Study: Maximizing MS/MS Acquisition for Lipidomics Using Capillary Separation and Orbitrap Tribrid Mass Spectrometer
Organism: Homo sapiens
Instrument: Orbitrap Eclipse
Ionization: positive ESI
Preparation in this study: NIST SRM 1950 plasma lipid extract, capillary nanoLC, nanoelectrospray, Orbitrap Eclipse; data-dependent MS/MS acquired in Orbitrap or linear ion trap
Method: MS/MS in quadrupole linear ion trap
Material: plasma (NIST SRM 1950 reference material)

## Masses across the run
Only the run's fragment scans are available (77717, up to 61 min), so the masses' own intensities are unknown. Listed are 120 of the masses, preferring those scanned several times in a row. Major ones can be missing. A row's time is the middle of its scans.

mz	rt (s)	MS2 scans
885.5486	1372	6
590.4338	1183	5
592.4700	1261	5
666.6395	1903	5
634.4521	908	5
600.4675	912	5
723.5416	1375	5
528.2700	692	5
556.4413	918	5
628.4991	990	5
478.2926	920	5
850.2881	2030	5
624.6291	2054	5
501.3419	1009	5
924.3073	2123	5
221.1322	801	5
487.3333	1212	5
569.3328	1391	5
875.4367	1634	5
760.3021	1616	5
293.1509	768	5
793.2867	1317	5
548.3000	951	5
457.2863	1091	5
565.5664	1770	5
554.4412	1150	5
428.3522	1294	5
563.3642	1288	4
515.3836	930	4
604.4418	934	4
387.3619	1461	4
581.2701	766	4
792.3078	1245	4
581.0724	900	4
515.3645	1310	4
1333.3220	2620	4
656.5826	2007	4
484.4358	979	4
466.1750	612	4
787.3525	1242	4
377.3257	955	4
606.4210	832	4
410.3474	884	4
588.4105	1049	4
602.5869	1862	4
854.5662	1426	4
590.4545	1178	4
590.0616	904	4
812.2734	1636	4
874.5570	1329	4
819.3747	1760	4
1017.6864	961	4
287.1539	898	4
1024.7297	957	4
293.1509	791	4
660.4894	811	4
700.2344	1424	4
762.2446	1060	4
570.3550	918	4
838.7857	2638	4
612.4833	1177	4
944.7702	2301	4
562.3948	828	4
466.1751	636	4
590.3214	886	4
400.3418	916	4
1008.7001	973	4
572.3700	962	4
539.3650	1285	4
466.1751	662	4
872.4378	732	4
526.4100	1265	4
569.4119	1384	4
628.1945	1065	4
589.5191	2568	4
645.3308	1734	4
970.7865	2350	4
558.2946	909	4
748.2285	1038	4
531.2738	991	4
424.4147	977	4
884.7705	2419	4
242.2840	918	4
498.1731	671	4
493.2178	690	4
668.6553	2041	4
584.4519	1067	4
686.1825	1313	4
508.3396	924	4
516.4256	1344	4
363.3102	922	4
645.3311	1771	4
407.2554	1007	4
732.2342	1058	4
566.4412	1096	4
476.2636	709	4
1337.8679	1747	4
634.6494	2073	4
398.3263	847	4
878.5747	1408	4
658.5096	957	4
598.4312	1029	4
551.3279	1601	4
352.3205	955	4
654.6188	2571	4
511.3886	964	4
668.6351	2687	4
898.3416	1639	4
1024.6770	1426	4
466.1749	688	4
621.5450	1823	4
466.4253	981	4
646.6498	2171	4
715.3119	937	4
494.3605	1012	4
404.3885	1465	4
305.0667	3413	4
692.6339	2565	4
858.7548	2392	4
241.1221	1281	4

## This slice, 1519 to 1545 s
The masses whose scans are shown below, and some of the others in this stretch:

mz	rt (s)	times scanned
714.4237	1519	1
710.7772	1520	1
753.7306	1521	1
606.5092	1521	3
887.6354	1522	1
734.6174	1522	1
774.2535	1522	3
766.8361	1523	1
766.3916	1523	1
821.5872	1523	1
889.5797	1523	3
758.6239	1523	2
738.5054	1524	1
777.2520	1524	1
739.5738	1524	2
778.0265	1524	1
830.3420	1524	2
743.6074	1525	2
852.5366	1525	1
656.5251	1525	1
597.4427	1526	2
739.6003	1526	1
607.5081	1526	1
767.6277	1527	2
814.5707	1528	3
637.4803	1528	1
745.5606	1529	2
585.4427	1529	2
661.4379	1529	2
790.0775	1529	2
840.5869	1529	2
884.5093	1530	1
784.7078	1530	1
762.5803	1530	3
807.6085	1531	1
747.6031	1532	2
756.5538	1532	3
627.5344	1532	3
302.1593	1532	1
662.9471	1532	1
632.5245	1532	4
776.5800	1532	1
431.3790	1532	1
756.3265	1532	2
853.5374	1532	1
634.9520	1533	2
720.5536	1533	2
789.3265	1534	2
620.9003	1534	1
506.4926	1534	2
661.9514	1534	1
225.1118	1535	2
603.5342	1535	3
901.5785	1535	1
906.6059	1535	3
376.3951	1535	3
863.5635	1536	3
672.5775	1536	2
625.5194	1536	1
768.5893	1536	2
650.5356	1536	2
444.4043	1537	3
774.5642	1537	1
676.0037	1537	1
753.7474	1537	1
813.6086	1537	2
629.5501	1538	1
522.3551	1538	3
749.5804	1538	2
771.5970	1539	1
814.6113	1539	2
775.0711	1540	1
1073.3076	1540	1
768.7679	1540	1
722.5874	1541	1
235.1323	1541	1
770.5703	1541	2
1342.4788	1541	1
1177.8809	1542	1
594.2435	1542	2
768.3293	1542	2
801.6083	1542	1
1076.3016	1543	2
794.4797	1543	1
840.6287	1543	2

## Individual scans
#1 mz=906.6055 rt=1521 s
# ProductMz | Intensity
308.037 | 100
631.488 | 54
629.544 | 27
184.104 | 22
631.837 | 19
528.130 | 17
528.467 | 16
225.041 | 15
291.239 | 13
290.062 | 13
Ion formula probably C47H89NO13P+.

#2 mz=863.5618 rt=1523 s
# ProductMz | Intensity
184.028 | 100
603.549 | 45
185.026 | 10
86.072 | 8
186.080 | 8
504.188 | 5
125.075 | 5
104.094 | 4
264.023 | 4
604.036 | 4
Ion formula probably C45H84O13P+. This ion alone may not settle the call. Confidence 0.52.
Fragment ions: 603.549 = C43H71O+; 184.028 = C8H9O3P+•

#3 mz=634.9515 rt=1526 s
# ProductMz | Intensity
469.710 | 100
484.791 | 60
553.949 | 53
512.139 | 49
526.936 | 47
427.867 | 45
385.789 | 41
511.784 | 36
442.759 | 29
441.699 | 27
Likely inorganic or metal-containing ion. Confidence 0.65.

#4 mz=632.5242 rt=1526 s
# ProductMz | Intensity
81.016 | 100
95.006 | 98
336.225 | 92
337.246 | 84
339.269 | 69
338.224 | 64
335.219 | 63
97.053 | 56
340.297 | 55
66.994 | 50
Ion formula C39H70NO5+; adduct and structure open. This scan alone may not settle the call. Much of the strong signal is not assigned to this ion.

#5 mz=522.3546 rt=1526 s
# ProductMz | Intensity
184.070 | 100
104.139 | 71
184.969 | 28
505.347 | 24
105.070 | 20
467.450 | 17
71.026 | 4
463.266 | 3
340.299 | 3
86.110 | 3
Ion formula probably C26H53NO7P+. Much of the strong signal is not assigned to this ion.

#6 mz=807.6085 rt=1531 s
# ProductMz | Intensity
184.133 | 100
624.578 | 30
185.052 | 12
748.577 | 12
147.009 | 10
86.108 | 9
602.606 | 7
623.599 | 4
Ion formula probably C47H85NO7P+.

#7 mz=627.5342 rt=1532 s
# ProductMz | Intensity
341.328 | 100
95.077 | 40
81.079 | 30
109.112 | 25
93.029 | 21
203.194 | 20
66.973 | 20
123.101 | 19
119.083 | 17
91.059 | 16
Ion formula C41H71O4+; adduct and structure open. This scan alone may not settle the call. Much of the strong signal is not assigned to this ion.

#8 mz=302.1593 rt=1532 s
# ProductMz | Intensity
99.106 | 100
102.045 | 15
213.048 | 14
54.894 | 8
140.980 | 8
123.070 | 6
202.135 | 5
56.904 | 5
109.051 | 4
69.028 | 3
Ion formula C14H24NO6+; adduct and structure open. This scan alone may not settle the call. Much of the strong signal is not assigned to this ion.

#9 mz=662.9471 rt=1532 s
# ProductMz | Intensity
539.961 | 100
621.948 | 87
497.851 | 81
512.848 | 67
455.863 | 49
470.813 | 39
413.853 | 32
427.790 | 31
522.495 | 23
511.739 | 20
Likely inorganic or metal-containing ion. Confidence 0.65.

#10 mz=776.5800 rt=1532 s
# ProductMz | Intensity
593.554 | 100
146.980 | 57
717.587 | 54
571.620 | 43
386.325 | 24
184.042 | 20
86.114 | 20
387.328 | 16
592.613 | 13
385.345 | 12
Ion formula probably C42H83NO9P+. This scan alone may not settle the call.

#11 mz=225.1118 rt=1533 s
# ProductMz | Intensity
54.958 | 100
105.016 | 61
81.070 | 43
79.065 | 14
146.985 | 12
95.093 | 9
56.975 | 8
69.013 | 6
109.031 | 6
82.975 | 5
Ion formula C12H17O4+; adduct and structure open. This scan alone may not settle the call.

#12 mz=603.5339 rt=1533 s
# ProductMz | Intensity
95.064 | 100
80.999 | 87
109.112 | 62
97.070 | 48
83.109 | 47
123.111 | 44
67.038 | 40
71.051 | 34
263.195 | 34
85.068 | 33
Ion formula C39H71O4+; adduct and structure open. This scan alone may not settle the call.

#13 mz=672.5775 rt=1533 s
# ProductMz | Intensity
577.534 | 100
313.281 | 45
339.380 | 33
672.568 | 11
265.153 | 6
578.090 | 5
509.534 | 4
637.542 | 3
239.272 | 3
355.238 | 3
Ion formula C39H78NO7+; adduct and structure open. This scan alone may not settle the call. Much of the strong signal is not assigned to this ion.

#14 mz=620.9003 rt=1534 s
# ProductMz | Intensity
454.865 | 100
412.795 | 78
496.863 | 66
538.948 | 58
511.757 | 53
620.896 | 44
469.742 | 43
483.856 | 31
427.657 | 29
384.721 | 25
Likely inorganic or metal-containing ion. Confidence 0.65.

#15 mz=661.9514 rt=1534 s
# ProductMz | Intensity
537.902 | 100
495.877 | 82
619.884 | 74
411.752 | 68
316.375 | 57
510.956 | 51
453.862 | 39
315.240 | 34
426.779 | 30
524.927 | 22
Likely inorganic or metal-containing ion. Confidence 0.65.

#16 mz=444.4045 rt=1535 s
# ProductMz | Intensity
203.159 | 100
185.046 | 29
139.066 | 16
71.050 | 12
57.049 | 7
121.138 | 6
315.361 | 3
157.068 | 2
Ion formula probably C26H54NO4+. This scan alone may not settle the call. Much of the strong signal is not assigned to this ion.

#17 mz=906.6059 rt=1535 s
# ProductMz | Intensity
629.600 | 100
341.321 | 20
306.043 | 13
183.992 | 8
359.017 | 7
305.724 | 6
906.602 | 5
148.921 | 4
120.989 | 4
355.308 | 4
Tentatively the lipid PI 38:3 (C47H85O13P, [M+NH4]+). This scan alone may not settle the call. Confidence 0.69.

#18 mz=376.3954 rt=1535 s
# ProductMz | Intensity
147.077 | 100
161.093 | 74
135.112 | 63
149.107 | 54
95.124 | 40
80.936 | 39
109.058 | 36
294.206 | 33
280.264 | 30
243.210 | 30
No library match. No confident formula.

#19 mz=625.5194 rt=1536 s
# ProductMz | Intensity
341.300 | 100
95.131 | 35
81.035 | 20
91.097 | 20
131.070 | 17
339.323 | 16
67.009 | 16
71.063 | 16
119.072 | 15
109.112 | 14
Ion formula probably C39H70NaO4+. This ion alone may not settle the call. Much of the strong signal is not assigned to this ion.

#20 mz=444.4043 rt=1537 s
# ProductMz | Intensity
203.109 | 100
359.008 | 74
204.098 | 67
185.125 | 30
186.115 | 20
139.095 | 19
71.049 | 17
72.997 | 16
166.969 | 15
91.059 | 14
Ion formula probably C26H54NO4+. This scan alone may not settle the call. Much of the strong signal is not assigned to this ion.

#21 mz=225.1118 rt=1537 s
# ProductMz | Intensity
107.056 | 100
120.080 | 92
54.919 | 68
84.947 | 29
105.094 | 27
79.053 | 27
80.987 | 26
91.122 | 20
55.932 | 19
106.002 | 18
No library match. No confident formula. Mass differences fit C6H10O4 to 79.053.

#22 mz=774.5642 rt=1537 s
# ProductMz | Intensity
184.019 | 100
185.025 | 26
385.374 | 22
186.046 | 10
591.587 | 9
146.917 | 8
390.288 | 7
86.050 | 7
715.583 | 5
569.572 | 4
Ion formula probably C42H81NO9P+. Much of the strong signal is not assigned to this ion.

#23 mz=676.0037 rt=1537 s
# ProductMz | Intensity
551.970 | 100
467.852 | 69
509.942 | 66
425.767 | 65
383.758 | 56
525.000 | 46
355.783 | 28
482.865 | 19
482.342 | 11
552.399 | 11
Likely inorganic or metal-containing ion. Confidence 0.65.

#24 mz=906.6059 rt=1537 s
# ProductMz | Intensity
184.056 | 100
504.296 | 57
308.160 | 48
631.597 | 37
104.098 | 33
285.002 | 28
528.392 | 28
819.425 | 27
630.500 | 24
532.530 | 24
Ion formula probably C47H89NO13P+. This scan alone may not settle the call.

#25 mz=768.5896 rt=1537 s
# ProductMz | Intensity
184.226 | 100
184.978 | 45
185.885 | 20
Ion formula probably C44H83NO7P+. Much of the strong signal is not assigned to this ion.

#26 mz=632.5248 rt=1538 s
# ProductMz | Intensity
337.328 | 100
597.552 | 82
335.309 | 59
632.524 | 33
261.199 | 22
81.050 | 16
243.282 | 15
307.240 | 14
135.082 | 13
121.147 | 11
Ion formula C39H70NO5+; adduct and structure open. This scan alone may not settle the call. Much of the strong signal is not assigned to this ion.

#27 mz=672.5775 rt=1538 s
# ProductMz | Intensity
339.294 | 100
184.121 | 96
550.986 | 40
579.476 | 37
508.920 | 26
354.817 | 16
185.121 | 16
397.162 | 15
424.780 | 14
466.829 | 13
Ion formula C39H78NO7+; adduct and structure open. This scan alone may not settle the call. Much of the strong signal is not assigned to this ion.

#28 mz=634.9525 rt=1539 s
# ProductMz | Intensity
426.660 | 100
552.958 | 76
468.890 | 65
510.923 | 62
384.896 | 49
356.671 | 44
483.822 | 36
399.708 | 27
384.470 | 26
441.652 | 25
Likely inorganic or metal-containing ion. Confidence 0.65.

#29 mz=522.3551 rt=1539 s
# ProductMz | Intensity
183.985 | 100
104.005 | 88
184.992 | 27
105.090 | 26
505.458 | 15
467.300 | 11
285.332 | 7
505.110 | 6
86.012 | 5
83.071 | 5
Ion formula probably C26H53NO7P+. This scan alone may not settle the call. Much of the strong signal is not assigned to this ion.

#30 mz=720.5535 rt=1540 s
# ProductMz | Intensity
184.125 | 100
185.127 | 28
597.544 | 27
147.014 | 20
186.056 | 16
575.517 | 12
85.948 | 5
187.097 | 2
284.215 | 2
Ion formula probably C39H79NO8P+. This scan alone may not settle the call. Confidence 0.71.
Fragment ions: 597.544 = C37H73O5+ loss of C2H6NO3P

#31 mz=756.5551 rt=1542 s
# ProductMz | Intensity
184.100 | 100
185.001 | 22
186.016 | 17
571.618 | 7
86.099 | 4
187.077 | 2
Ion formula probably C42H79NO8P+. This scan alone may not settle the call. Confidence 0.52.
Fragment ions: 571.618 = C41H79+ loss of CNO8P; 186.016 = C3H9NO6P+

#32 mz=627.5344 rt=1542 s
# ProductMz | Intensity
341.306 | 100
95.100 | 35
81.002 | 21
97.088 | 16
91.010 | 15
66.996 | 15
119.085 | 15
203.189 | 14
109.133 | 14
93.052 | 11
Ion formula C41H71O4+; adduct and structure open. This scan alone may not settle the call.

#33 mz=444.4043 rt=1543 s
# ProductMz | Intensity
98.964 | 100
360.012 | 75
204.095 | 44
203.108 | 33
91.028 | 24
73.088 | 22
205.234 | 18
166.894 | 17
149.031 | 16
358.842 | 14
Ion formula probably C26H54NO4+. Much of the strong signal is not assigned to this ion.

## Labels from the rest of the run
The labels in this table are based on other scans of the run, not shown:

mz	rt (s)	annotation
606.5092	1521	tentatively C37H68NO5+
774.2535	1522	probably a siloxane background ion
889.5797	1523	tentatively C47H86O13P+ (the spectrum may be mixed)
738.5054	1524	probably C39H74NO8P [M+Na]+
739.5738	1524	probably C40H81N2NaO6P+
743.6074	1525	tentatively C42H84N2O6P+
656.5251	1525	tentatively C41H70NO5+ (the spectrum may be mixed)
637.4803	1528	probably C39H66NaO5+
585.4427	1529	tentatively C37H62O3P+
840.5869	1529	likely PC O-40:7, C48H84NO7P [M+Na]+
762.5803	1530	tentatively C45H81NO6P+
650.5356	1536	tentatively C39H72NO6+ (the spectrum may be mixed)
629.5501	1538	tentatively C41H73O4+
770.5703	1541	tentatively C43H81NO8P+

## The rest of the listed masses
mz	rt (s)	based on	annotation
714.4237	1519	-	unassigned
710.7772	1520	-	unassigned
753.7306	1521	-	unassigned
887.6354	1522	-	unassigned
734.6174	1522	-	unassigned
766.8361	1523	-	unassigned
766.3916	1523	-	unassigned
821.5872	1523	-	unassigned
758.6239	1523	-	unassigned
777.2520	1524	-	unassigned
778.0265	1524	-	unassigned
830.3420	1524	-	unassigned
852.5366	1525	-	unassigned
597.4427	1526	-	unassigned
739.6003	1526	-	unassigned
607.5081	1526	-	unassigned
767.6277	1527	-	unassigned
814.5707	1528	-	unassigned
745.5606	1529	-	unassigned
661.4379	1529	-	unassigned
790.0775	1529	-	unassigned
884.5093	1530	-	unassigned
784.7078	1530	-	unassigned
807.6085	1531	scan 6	perhaps an isotope peak of C47H85NO7P+
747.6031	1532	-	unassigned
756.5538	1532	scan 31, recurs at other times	tentatively C42H79NO8P+ (perhaps background, or a peak's tail)
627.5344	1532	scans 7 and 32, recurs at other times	probably C41H71O4+ (the spectrum may be mixed) (perhaps background, or a peak's tail)
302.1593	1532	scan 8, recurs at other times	probably C14H24NO6+ (the spectrum may be mixed) (perhaps background, or a peak's tail)
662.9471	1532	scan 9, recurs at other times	probably an inorganic or metal-containing ion (perhaps background, or a peak's tail)
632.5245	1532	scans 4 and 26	probably C39H70NO5+ (the spectrum may be mixed)
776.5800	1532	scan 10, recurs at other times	tentatively C42H83NO9P+ (perhaps background, or a peak's tail)
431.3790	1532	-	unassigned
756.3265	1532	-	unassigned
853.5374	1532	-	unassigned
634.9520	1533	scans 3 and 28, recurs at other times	probably an inorganic or metal-containing ion (perhaps background, or a peak's tail)
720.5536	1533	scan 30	tentatively C39H79NO8P+
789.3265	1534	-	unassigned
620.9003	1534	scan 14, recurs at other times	probably an inorganic or metal-containing ion (perhaps background, or a peak's tail)
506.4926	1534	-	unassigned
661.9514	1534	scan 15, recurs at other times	probably an inorganic or metal-containing ion (perhaps background, or a peak's tail)
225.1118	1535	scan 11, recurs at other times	probably C12H17O4+ (perhaps background, or a peak's tail)
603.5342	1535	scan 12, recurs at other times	probably C39H71O4+ (perhaps background, or a peak's tail)
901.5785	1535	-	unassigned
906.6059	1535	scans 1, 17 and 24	tentatively PI 38:3, C47H85O13P [M+NH4]+
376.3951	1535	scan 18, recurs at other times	unassigned (perhaps background, or a peak's tail)
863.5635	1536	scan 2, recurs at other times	tentatively C45H84O13P+ (perhaps background, or a peak's tail)
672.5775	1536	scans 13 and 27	probably C39H78NO7+ (the spectrum may be mixed)
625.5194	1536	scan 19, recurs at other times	tentatively C39H70NaO4+ (the spectrum may be mixed) (perhaps background, or a peak's tail)
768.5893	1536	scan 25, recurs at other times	tentatively C44H83NO7P+ (the spectrum may be mixed) (perhaps background, or a peak's tail)
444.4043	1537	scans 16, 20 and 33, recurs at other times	tentatively C26H54NO4+ (the spectrum may be mixed) (perhaps background, or a peak's tail)
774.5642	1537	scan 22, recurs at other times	tentatively C42H81NO9P+ (the spectrum may be mixed) (perhaps background, or a peak's tail)
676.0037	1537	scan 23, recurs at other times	probably an inorganic or metal-containing ion (perhaps background, or a peak's tail)
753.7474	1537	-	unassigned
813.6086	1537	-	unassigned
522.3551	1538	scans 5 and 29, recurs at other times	tentatively C26H53NO7P+ (the spectrum may be mixed) (perhaps background, or a peak's tail)
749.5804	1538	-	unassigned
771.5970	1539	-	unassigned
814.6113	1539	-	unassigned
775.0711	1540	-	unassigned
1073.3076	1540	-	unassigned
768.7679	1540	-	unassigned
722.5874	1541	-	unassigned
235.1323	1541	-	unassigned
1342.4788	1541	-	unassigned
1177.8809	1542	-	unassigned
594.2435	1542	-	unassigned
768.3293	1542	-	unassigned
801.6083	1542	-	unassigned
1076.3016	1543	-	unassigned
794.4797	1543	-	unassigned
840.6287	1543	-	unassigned